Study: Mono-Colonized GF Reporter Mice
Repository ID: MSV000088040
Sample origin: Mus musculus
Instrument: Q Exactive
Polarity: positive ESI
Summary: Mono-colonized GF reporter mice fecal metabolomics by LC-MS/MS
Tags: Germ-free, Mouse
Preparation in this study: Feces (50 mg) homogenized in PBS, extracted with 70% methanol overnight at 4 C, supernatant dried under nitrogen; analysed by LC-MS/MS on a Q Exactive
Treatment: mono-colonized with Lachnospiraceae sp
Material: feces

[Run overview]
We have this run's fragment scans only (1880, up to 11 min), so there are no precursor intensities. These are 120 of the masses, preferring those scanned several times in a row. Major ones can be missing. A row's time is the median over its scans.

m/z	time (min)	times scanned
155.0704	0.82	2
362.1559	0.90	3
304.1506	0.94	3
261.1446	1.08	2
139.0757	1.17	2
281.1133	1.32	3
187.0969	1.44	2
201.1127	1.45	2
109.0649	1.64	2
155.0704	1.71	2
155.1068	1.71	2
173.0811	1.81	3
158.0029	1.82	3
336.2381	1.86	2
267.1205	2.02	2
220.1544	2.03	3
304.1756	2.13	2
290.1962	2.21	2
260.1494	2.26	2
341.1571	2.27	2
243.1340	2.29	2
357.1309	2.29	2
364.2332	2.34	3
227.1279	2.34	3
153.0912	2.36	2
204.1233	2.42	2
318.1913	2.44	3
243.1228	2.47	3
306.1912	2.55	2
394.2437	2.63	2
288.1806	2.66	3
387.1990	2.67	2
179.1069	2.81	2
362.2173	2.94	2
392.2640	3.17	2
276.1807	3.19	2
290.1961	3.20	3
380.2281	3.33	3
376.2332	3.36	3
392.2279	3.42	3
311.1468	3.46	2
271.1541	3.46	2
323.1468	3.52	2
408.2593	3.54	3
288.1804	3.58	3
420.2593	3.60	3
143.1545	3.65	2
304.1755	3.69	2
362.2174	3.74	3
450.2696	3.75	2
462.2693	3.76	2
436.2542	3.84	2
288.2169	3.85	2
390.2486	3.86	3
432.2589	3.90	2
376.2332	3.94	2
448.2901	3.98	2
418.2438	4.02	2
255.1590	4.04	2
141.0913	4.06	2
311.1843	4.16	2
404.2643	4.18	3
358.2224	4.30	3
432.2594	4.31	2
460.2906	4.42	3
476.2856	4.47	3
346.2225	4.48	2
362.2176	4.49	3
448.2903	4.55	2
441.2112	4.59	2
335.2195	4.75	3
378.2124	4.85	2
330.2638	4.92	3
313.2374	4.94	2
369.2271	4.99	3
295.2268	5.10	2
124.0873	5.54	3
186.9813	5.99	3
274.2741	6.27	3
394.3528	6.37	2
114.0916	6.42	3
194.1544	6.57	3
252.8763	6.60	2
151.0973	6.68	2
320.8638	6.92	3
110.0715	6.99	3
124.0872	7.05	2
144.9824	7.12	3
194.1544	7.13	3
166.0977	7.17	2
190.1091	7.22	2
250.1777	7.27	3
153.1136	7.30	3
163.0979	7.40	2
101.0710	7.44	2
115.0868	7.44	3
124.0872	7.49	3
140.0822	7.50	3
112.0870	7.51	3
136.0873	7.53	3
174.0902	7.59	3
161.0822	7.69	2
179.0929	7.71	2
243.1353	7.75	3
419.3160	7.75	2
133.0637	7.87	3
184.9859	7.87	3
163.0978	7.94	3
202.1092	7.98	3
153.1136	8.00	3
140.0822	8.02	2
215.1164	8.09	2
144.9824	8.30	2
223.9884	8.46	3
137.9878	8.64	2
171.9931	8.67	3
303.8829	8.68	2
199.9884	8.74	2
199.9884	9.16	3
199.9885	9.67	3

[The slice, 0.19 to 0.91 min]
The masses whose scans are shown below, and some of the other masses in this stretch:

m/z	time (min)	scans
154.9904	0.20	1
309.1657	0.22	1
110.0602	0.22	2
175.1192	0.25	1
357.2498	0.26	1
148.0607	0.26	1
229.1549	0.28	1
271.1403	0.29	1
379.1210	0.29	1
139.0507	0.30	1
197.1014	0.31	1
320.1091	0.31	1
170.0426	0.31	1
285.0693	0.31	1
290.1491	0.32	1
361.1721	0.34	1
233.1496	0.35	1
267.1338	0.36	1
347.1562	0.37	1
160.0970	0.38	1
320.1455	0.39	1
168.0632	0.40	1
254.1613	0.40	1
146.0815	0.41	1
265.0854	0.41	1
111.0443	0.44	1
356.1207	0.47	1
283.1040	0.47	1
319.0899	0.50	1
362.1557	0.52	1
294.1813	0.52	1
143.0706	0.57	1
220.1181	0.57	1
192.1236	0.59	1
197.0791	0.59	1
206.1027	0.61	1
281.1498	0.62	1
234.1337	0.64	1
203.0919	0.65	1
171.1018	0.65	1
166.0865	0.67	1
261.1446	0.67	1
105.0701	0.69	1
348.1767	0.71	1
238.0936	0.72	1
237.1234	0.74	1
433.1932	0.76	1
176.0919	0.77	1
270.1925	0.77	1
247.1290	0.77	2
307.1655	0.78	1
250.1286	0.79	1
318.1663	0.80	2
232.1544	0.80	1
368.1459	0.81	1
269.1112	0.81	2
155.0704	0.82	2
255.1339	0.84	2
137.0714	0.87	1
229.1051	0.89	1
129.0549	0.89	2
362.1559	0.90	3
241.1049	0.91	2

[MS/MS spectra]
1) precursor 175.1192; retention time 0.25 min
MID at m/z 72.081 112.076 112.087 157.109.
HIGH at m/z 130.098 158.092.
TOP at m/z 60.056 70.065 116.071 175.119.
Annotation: Arginine, C6H14N4O2, [M+H]+, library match (level 2). SMILES N=C(N)NCCCC(N)C(=O)O. Belongs to Carboxylic acids and derivatives.
Peak formulas, by exact mass:
  70.065 = C4H8N+
  72.081 = C4H10N+
  112.087 = C5H10N3+ (loss of CH5NO2)
  116.071 = C5H10NO2+ (loss of CH5N3)
  130.098 = C5H12N3O+ (loss of CH3NO)
  157.109 = C6H13N4O+ (loss of H2O)
  158.092 = C6H12N3O2+ (loss of NH3)
  175.119 = precursor

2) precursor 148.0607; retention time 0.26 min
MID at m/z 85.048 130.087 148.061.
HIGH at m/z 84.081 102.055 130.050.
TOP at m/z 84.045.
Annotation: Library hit: glutamic acid; C5H9NO4; [M+H]+; NC(CCC(=O)O)C(=O)O. (Organic acids and derivatives > Carboxylic acids and derivatives).
Peak formulas, by exact mass:
  84.045 = C4H6NO+ (loss of CH2O2 + H2O)
  102.055 = C4H8NO2+ (loss of CH2O2)
  130.050 = C5H8NO3+ (loss of H2O)
  148.061 = precursor

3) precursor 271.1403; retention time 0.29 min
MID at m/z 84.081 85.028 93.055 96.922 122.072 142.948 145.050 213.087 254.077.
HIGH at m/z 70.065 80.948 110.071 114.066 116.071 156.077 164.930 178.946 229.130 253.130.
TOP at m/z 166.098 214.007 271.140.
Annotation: The ion is C11H19N4O4+. Estimated probability 1.00. Class: Carboxylic acids and derivatives.
Peak formulas, by exact mass:
  70.065 = C4H8N+
  84.081 = C5H10N+
  85.028 = C4H5O2+
  93.055 = C3H9O3+
  110.071 = C5H8N3+
  114.066 = C4H8N3O+
  116.071 = C5H10NO2+
  122.072 = C6H8N3+
  145.050 = C6H9O4+
  156.077 = C6H10N3O2+
  166.098 = C8H12N3O+
  213.087 = C9H13N2O4+ (loss of C2H6N2)
  229.130 = C9H17N4O3+ (loss of C2H2O)
  253.130 = C11H17N4O3+ (loss of H2O)
  271.140 = precursor

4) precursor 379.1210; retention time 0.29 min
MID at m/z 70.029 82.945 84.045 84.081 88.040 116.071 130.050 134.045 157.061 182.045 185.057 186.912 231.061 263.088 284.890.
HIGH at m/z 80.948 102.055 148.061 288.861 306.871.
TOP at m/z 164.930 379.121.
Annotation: Small ions: 157.061 C6H9N2O3+, 148.061 C5H10NO4+, 130.050 C5H8NO3+, 116.071 C5H10NO2+, 102.055 C4H8NO2+, 88.040 C3H6NO2+, 84.081 C5H10N+, 84.045 C4H6NO+, 70.029 C3H4NO+. Commonly read as 84.081 (lysine or pipecolate immonium), 84.045 (glutamate or glutamine fragment), though other structures fit.

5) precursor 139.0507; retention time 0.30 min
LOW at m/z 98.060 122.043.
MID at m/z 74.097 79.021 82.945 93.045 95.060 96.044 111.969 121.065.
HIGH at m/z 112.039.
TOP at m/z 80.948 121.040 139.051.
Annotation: Tentatively Urocanic acid, O=C(O)C=Cc1cnc[nH]1 (C6H6N2O2, [M+H]+).

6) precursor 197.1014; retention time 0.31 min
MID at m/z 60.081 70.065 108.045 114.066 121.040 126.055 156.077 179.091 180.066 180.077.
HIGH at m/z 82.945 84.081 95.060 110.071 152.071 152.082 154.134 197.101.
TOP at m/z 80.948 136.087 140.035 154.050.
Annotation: Comes out with scan 1, and the two masses fit one molecule, C6H14N4O2, as [M+H]+ there and [M+Na]+ here. That would make the ion C6H14N4NaO2+.

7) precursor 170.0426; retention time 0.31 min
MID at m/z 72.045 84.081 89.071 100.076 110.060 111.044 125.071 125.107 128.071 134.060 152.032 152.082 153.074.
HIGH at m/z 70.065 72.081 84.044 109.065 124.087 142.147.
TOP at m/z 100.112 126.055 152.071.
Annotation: Comes out with scan 2, and together they fit one molecule, C5H9NO4, as [M+H]+ there and [M+Na]+ here. The ion is then C5H9NNaO4+.

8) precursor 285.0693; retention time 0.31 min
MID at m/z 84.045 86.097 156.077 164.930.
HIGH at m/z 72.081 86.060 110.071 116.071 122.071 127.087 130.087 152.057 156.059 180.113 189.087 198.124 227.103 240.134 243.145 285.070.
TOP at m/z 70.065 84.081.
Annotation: Tentatively Asp-Glu, NC(CC(=O)O)C(=O)NC(CCC(=O)O)C(=O)O or a related isomer (C9H14N2O7, [M+Na]+). Estimated probability 0.53.
Peak formulas, by exact mass:
  70.065 = C4H8N+
  72.081 = C4H10N+
  84.045 = C4H6NO+
  84.081 = C5H10N+
  86.060 = C4H8NO+
  86.097 = C5H12N+
  116.071 = C5H10NO2+
  127.087 = C6H11N2O+
  130.087 = C6H12NO2+
  189.087 = C7H13N2O4+ (loss of C2HNaO3)
  285.070 = precursor

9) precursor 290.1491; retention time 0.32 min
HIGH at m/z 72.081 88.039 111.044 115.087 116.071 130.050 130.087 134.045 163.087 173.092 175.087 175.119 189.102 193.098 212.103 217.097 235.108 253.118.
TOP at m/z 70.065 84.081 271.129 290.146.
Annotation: Mass differences fit C6H6 to 212.103. Small ions: 173.092 C7H13N2O3+, 130.087 C6H12NO2+, 130.050 C5H8NO3+, 116.071 C5H10NO2+, 115.087 C5H11N2O+, 111.044 C6H7O2+, 88.039 C3H6NO2+, 84.081 C5H10N+, 72.081 C4H10N+, 70.065 C4H8N+. Commonly read as 84.081 (lysine or pipecolate immonium), 70.065 (proline immonium), though other structures fit.

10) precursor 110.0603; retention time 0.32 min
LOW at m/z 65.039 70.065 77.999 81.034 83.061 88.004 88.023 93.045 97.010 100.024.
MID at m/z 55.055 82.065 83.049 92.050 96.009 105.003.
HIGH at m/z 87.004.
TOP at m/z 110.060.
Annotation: Tentative composition C6H8NO+. This scan alone may not settle the call.

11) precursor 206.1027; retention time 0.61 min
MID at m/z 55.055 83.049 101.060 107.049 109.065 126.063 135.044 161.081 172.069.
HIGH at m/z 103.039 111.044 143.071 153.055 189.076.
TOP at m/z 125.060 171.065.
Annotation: Likely formula C8H12O5 ([M+NH4]+, ion C8H16NO5+). Estimated probability 0.98.
Peak formulas, by exact mass:
  55.055 = C4H7+
  83.049 = C5H7O+
  101.060 = C5H9O2+
  103.039 = C4H7O3+
  107.049 = C7H7O+
  109.065 = C7H9O+
  111.044 = C6H7O2+
  125.060 = C7H9O2+
  135.044 = C8H7O2+
  143.071 = C7H11O3+ (loss of CH5NO2)
  153.055 = C8H9O3+ (loss of 2 H2O + NH3)
  161.081 = C7H13O4+ (loss of CH3NO)
  171.065 = C8H11O4+ (loss of H2O + NH3)
  189.076 = C8H13O5+ (loss of NH3)

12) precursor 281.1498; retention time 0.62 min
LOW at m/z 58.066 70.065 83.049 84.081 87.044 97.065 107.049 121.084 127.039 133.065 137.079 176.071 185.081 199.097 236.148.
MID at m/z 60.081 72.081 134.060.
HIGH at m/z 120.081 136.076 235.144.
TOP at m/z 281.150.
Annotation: The ion is C14H21N2O4+. Estimated probability 1.00. Class: Carboxylic acids and derivatives.
Peak formulas, by exact mass:
  58.066 = C3H8N+
  60.081 = C3H10N+
  70.065 = C4H8N+
  72.081 = C4H10N+
  83.049 = C5H7O+
  84.081 = C5H10N+
  87.044 = C4H7O2+
  97.065 = C6H9O+
  107.049 = C7H7O+
  120.081 = C8H10N+
  127.039 = C6H7O3+
  133.065 = C9H9O+
  134.060 = C8H8NO+
  136.076 = C8H10NO+
  176.071 = C10H10NO2+
  185.081 = C9H13O4+ (loss of C5H8N2)
  199.097 = C10H15O4+ (loss of C4H6N2)
  235.144 = C13H19N2O2+ (loss of CH2O2)
  281.150 = precursor

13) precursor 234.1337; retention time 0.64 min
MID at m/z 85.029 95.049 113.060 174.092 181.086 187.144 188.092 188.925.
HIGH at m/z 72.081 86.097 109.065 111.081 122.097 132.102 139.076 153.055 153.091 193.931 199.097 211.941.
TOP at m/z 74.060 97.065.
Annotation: The ion is C10H20NO5+. Estimated probability 0.95.
Peak formulas, by exact mass:
  85.029 = C4H5O2+
  95.049 = C6H7O+
  97.065 = C6H9O+
  109.065 = C7H9O+
  111.081 = C7H11O+
  113.060 = C6H9O2+
  139.076 = C8H11O2+
  153.055 = C8H9O3+
  153.091 = C9H13O2+
  181.086 = C10H13O3+ (loss of 2 H2O + NH3)
  188.092 = C8H14NO4+ (loss of C2H6O)
  199.097 = C10H15O4+ (loss of H2O + NH3)

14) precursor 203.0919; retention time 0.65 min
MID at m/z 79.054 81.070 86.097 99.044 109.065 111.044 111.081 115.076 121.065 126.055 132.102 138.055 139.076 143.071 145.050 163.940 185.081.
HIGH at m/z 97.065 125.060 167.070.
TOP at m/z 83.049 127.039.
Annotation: The ion is best explained as C9H15O5+.
Peak formulas, by exact mass:
  79.054 = C6H7+
  81.070 = C6H9+
  83.049 = C5H7O+
  97.065 = C6H9O+
  99.044 = C5H7O2+
  109.065 = C7H9O+ (loss of C2H6O4)
  111.044 = C6H7O2+ (loss of C3H8O3)
  111.081 = C7H11O+ (loss of C2H4O4)
  115.076 = C6H11O2+ (loss of C3H4O3)
  121.065 = C8H9O+
  125.060 = C7H9O2+ (loss of C2H6O3)
  127.039 = C6H7O3+ (loss of C3H8O2)
  139.076 = C8H11O2+ (loss of CH2O2 + H2O)
  143.071 = C7H11O3+ (loss of C2H4O2)
  145.050 = C6H9O4+ (loss of C3H6O)
  167.070 = C9H11O3+ (loss of 2 H2O)
  185.081 = C9H13O4+ (loss of H2O)

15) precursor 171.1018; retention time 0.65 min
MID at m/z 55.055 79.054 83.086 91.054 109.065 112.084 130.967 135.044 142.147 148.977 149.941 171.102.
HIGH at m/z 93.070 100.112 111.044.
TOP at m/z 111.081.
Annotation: Likely formula C9H14O3 ([M+H]+, ion C9H15O3+). Estimated probability 0.93.
Peak formulas, by exact mass:
  55.055 = C4H7+
  79.054 = C6H7+ (loss of C3H8O3)
  83.086 = C6H11+ (loss of C3H4O3)
  91.054 = C7H7+
  93.070 = C7H9+ (loss of C2H6O3)
  109.065 = C7H9O+ (loss of C2H6O2)
  111.044 = C6H7O2+ (loss of C3H8O)
  111.081 = C7H11O+ (loss of C2H4O2)
  171.102 = precursor

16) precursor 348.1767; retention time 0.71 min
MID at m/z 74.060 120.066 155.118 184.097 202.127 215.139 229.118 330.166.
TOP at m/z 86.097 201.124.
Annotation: Likely formula C14H25N3O7 ([M+H]+, ion C14H26N3O7+). Estimated probability 1.00.
Peak formulas, by exact mass:
  74.060 = C3H8NO+
  86.097 = C5H12N+
  120.066 = C4H10NO3+
  155.118 = C8H15N2O+
  184.097 = C9H14NO3+
  201.124 = C9H17N2O3+
  215.139 = C10H19N2O3+
  229.118 = C10H17N2O4+
  330.166 = C14H24N3O6+ (loss of H2O)
Structure candidates for C14H25N3O7 [M+H]+, most likely first:
  Asp-Leu-Thr, CC(C)CC(NC(=O)C(N)CC(=O)O)C(=O)NC(C(=O)O)C(C)O, p=20%
  Asp-Ile-Thr, CCC(C)C(NC(=O)C(N)CC(=O)O)C(=O)NC(C(=O)O)C(C)O, p=13%
  not listed, p=67%

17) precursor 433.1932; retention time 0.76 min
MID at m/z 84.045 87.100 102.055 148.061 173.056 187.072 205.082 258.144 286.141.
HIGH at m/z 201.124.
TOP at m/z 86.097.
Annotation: Likely formula C17H28N4O9 ([M+H]+, ion C17H29N4O9+). Estimated probability 0.95. Class: Polypeptides.
Peak formulas, by exact mass:
  84.045 = C4H6NO+
  86.097 = C5H12N+
  102.055 = C4H8NO2+
  148.061 = C5H10NO4+
  173.056 = C6H9N2O4+
  187.072 = C7H11N2O4+
  201.124 = C9H17N2O3+
  205.082 = C7H13N2O5+
  258.144 = C11H20N3O4+

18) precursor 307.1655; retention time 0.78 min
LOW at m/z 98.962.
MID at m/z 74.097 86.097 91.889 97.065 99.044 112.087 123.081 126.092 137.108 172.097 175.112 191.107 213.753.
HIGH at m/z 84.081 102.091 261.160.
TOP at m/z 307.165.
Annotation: The ion is C16H23N2O4+. Estimated probability 0.97.
Peak formulas, by exact mass:
  74.097 = C4H12N+
  84.081 = C5H10N+
  86.097 = C5H12N+
  97.065 = C6H9O+
  99.044 = C5H7O2+
  102.091 = C5H12NO+
  126.092 = C7H12NO+
  137.108 = C8H13N2+
  172.097 = C8H14NO3+
  175.112 = C12H15O+
  191.107 = C12H15O2+
  261.160 = C15H21N2O2+ (loss of CH2O2)
  307.165 = precursor
Structure candidates for C16H22N2O4 [M+H]+, most likely first:
  CC(=O)NC(CCCCNC(=O)Cc1ccccc1)C(=O)O (in silico), p=7%
  CC(=O)NC(CCCCN=CCc1ccc(O)cc1)C(=O)O, p=3%
  CC(=O)NC(CCCCNC(=O)c1ccc(C)cc1)C(=O)O (in silico), p=3%
  not listed, p=87%

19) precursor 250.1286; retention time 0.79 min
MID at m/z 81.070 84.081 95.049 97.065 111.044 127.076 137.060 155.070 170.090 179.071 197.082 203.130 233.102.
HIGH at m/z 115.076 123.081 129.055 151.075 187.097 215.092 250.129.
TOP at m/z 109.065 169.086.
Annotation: The ion is C10H20NO6+. Estimated probability 1.00.
Peak formulas, by exact mass:
  81.070 = C6H9+
  95.049 = C6H7O+
  97.065 = C6H9O+
  109.065 = C7H9O+
  111.044 = C6H7O2+
  115.076 = C6H11O2+
  127.076 = C7H11O2+
  129.055 = C6H9O3+
  137.060 = C8H9O2+
  151.075 = C9H11O2+
  155.070 = C8H11O3+
  169.086 = C9H13O3+
  179.071 = C10H11O3+
  187.097 = C9H15O4+ (loss of CH5NO2)
  197.082 = C10H13O4+ (loss of 2 H2O + NH3)
  215.092 = C10H15O5+ (loss of H2O + NH3)
  233.102 = C10H17O6+ (loss of NH3)
  250.129 = precursor

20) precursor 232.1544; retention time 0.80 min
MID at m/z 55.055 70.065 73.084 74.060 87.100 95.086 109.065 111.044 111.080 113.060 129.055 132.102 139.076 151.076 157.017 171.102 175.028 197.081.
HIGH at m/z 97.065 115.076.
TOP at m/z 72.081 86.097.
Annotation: The ion is C11H22NO4+. Estimated probability 1.00. Class: Carboxylic acids and derivatives.
Peak formulas, by exact mass:
  55.055 = C4H7+
  70.065 = C4H8N+
  72.081 = C4H10N+
  74.060 = C3H8NO+
  86.097 = C5H12N+
  95.086 = C7H11+
  97.065 = C6H9O+
  109.065 = C7H9O+
  111.044 = C6H7O2+
  111.080 = C7H11O+
  113.060 = C6H9O2+
  115.076 = C6H11O2+
  129.055 = C6H9O3+
  132.102 = C6H14NO2+
  139.076 = C8H11O2+
  151.076 = C9H11O2+
  171.102 = C9H15O3+ (loss of C2H7NO)

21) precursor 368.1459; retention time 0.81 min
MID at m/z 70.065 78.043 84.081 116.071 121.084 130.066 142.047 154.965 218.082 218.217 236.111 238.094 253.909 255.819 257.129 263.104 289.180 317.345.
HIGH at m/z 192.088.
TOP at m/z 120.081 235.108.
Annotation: Likely formula C16H21N3O7 ([M+H]+, ion C16H22N3O7+). Estimated probability 0.99. Class: Polypeptides.
Peak formulas, by exact mass:
  70.065 = C4H8N+
  84.081 = C5H10N+
  116.071 = C5H10NO2+
  120.081 = C8H10N+
  130.066 = C9H8N+
  218.082 = C12H12NO3+
  235.108 = C12H15N2O3+
  257.129 = C15H17N2O2+
  263.104 = C13H15N2O4+
Structure candidates for C16H21N3O7 [M+H]+, most likely first:
  Asp-Phe-Ser, NC(CC(=O)O)C(=O)NC(Cc1ccccc1)C(=O)NC(CO)C(=O)O, p=43%
  Phe-Asp-Ser, NC(Cc1ccccc1)C(=O)NC(CC(=O)O)C(=O)NC(CO)C(=O)O, p=5%
  not listed, p=52%

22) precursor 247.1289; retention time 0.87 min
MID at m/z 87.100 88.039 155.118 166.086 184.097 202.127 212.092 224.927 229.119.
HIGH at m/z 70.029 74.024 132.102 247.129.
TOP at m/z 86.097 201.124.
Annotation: Likely formula C10H18N2O5 ([M+H]+, ion C10H19N2O5+). Estimated probability 0.97.
Peak formulas, by exact mass:
  70.029 = C3H4NO+
  74.024 = C2H4NO2+
  86.097 = C5H12N+
  88.039 = C3H6NO2+
  132.102 = C6H14NO2+
  155.118 = C8H15N2O+ (loss of C2H4O4)
  166.086 = C9H12NO2+
  184.097 = C9H14NO3+ (loss of CH5NO2)
  201.124 = C9H17N2O3+ (loss of CH2O2)
  212.092 = C10H14NO4+ (loss of H2O + NH3)
  229.119 = C10H17N2O4+ (loss of H2O)
  247.129 = precursor
Structure candidates for C10H18N2O5 [M+H]+, most likely first:
  beta-Aspartylleucine, CC(C)CC(NC(=O)CC(N)C(=O)O)C(=O)O, p=43%
  Asp-Ile, CCC(C)C(NC(=O)C(N)CC(=O)O)C(=O)O, p=3%
  not listed, p=54%

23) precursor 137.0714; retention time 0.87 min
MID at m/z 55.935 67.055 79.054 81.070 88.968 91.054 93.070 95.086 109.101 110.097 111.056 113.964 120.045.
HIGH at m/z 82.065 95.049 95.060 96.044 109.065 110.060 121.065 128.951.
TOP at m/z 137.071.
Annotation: The ion is C7H9N2O+. Estimated probability 0.91.
Peak formulas, by exact mass:
  67.055 = C5H7+ (loss of C2H2N2O)
  79.054 = C6H7+ (loss of CH2N2O)
  81.070 = C6H9+ (loss of CN2O)
  82.065 = C5H8N+ (loss of C2HNO)
  95.049 = C6H7O+ (loss of CH2N2)
  95.060 = C5H7N2+ (loss of C2H2O)
  96.044 = C5H6NO+ (loss of C2H3N)
  110.060 = C6H8NO+ (loss of HCN)
  111.056 = C5H7N2O+ (loss of C2H2)
  120.045 = C7H6NO+ (loss of NH3)
  137.071 = precursor

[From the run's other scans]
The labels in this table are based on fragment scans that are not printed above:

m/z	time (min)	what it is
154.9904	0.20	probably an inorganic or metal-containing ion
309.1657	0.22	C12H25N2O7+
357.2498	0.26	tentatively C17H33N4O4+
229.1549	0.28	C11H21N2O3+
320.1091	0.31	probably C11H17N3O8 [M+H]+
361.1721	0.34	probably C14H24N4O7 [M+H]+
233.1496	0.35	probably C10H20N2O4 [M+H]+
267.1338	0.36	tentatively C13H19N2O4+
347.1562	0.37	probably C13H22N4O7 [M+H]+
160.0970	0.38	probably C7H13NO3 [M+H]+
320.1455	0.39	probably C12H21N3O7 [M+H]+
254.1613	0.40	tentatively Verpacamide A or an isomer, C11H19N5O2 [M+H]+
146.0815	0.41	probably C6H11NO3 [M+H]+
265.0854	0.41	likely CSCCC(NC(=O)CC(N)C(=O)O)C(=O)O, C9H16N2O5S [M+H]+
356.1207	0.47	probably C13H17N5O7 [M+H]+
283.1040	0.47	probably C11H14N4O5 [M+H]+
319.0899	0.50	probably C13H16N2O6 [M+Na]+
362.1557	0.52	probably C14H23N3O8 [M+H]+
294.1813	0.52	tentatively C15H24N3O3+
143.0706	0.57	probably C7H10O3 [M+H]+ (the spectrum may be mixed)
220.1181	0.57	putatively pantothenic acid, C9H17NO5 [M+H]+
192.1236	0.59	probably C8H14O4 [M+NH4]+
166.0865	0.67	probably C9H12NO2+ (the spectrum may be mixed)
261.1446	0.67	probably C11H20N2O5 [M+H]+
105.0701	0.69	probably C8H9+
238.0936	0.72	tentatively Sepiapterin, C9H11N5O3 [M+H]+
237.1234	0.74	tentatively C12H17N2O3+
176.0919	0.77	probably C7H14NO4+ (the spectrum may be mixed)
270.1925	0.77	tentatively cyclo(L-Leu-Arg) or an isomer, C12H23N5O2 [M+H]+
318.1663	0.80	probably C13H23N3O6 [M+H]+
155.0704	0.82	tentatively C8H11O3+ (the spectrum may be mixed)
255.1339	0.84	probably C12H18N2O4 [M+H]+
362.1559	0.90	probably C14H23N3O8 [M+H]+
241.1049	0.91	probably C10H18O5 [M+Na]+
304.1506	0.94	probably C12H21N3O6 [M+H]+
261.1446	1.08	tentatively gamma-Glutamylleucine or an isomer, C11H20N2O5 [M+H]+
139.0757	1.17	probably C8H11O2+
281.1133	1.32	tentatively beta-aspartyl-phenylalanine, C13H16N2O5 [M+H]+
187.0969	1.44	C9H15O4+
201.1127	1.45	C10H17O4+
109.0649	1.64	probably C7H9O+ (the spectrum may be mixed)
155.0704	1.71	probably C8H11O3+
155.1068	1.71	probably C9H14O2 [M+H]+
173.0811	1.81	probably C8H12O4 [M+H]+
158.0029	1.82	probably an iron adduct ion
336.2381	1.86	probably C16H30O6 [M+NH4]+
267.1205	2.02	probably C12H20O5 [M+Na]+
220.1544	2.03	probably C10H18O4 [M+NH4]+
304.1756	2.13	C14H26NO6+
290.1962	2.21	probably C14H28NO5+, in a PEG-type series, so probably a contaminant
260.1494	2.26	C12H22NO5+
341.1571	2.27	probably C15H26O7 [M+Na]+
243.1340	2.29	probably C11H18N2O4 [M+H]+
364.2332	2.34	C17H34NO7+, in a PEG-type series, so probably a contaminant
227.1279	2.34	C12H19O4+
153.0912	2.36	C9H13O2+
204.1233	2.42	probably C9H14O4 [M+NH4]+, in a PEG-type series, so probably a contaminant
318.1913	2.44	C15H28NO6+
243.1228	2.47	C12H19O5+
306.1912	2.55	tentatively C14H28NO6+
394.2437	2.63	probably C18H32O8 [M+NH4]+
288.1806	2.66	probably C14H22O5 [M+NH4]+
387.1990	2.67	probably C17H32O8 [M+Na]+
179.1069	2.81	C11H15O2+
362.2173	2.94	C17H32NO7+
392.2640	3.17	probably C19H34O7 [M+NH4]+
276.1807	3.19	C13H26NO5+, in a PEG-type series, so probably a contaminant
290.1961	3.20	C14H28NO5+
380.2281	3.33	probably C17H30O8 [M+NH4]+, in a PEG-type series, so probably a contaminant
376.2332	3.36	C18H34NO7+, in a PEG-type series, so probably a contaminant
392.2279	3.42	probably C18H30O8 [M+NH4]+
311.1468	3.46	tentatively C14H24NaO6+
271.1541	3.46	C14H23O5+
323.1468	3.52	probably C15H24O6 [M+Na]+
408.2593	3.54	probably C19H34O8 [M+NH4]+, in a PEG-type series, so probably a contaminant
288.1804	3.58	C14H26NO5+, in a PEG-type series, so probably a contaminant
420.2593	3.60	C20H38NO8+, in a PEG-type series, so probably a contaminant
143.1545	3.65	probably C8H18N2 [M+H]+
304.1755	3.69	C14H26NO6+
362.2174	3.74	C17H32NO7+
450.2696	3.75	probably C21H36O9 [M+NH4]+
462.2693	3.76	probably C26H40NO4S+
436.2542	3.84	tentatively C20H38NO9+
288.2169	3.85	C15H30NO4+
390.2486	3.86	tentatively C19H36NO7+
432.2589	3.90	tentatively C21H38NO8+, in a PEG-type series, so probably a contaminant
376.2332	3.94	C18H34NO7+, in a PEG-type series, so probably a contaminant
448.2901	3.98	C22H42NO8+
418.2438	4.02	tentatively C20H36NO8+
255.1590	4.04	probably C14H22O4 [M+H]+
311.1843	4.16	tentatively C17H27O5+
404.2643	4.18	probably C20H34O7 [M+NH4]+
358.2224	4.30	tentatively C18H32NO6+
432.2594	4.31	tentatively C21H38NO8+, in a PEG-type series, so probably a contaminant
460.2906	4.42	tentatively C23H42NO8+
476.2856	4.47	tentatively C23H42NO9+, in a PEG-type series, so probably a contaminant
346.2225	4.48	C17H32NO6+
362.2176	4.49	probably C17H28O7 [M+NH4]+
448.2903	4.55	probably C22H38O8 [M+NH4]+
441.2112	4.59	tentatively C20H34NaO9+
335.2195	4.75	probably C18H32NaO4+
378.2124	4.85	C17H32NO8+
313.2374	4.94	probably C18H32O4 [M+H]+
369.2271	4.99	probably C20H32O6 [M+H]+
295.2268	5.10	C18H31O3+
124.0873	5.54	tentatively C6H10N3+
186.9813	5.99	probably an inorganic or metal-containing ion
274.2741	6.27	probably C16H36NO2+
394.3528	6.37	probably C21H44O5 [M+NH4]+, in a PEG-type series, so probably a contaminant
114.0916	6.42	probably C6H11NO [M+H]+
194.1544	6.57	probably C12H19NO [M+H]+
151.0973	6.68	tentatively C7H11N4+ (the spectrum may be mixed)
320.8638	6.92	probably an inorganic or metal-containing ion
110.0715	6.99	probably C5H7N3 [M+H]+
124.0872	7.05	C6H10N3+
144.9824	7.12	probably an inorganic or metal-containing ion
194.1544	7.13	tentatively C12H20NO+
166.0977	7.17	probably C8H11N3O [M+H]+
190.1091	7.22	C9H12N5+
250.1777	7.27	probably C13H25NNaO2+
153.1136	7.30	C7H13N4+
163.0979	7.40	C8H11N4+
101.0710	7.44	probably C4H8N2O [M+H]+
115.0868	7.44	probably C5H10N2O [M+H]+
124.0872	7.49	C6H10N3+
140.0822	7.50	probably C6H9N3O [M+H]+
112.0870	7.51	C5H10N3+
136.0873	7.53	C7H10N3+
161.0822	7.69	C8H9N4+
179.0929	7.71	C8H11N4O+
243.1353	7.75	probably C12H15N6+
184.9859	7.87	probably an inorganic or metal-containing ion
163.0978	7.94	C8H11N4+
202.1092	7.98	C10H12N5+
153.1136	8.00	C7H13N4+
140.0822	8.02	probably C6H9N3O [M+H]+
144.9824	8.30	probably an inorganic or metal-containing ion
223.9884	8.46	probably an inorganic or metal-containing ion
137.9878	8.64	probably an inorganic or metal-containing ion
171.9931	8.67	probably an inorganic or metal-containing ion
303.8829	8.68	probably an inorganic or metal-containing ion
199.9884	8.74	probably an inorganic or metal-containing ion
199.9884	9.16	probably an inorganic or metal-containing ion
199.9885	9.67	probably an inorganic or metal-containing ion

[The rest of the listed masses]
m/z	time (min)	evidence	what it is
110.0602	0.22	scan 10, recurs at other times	tentatively C6H8NO+ (perhaps background, or a peak's tail)
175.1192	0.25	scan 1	putatively Arginine, C6H14N4O2 [M+H]+
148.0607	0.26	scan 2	putatively glutamic acid, C5H9NO4 [M+H]+
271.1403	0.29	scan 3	C11H19N4O4+
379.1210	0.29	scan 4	not assigned
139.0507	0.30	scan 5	tentatively Urocanic acid, C6H6N2O2 [M+H]+
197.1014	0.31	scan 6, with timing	probably [M+Na]+ of the molecule that gives 175.1192 (putatively Arginine)
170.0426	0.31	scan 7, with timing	probably [M+Na]+ of the molecule that gives 148.0607 (putatively glutamic acid)
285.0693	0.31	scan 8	tentatively Asp-Glu or an isomer, C9H14N2O7 [M+Na]+
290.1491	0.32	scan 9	not assigned
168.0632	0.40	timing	probably [M+Na]+ of the molecule that gives 146.0815 (C6H11NO3)
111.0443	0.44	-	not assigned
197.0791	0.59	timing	probably [M+Na]+ of the molecule that gives 192.1236 (C8H14O4)
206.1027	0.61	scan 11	probably C8H12O5 [M+NH4]+
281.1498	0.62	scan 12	C14H21N2O4+
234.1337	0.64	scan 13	C10H20NO5+
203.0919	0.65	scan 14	C9H15O5+
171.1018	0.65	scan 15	probably C9H14O3 [M+H]+
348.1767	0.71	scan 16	probably C14H25N3O7 [M+H]+
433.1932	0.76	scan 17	probably C17H28N4O9 [M+H]+
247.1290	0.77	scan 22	probably C10H18N2O5 [M+H]+
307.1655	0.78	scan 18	C16H23N2O4+
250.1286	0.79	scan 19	C10H20NO6+
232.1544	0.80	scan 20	C11H22NO4+
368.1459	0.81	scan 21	probably C16H21N3O7 [M+H]+
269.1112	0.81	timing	probably [M+Na]+ of the molecule that gives 247.1290 (C10H18N2O5)
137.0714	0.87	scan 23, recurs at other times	C7H9N2O+ (perhaps background, or a peak's tail)
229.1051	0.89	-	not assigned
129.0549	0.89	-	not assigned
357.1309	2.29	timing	probably [M+K]+ of the molecule that gives 341.1571 (C15H26O7)
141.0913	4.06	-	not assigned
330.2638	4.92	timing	probably [M+NH4]+ of the molecule that gives 313.2374 (C18H32O4)
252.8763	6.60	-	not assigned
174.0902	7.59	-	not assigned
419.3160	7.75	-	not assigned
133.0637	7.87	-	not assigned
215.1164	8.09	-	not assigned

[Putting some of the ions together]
- At 0.25 min, 2 masses probably come from one molecule, putatively Arginine (C6H14N4O2): 175.1192 [M+H]+ and 197.1014 [M+Na]+.
- At 0.26 min, 2 masses probably come from one molecule, putatively glutamic acid (C5H9NO4): 148.0607 [M+H]+ and 170.0426 [M+Na]+.
- At 0.41 min, 2 masses probably come from one molecule, C6H11NO3: 146.0815 [M+H]+ and 168.0632 [M+Na]+.
- At 0.59 min, 2 masses probably come from one molecule, C8H14O4: 192.1236 [M+NH4]+ and 197.0791 [M+Na]+.
- At 0.77 min, 2 masses probably come from one molecule, C10H18N2O5: 247.1290 [M+H]+ and 269.1112 [M+Na]+.
- At 2.27 min, 2 masses probably come from one molecule, C15H26O7: 341.1571 [M+Na]+ and 357.1309 [M+K]+.
- At 4.94 min, 2 masses probably come from one molecule, C18H32O4: 313.2374 [M+H]+ and 330.2638 [M+NH4]+.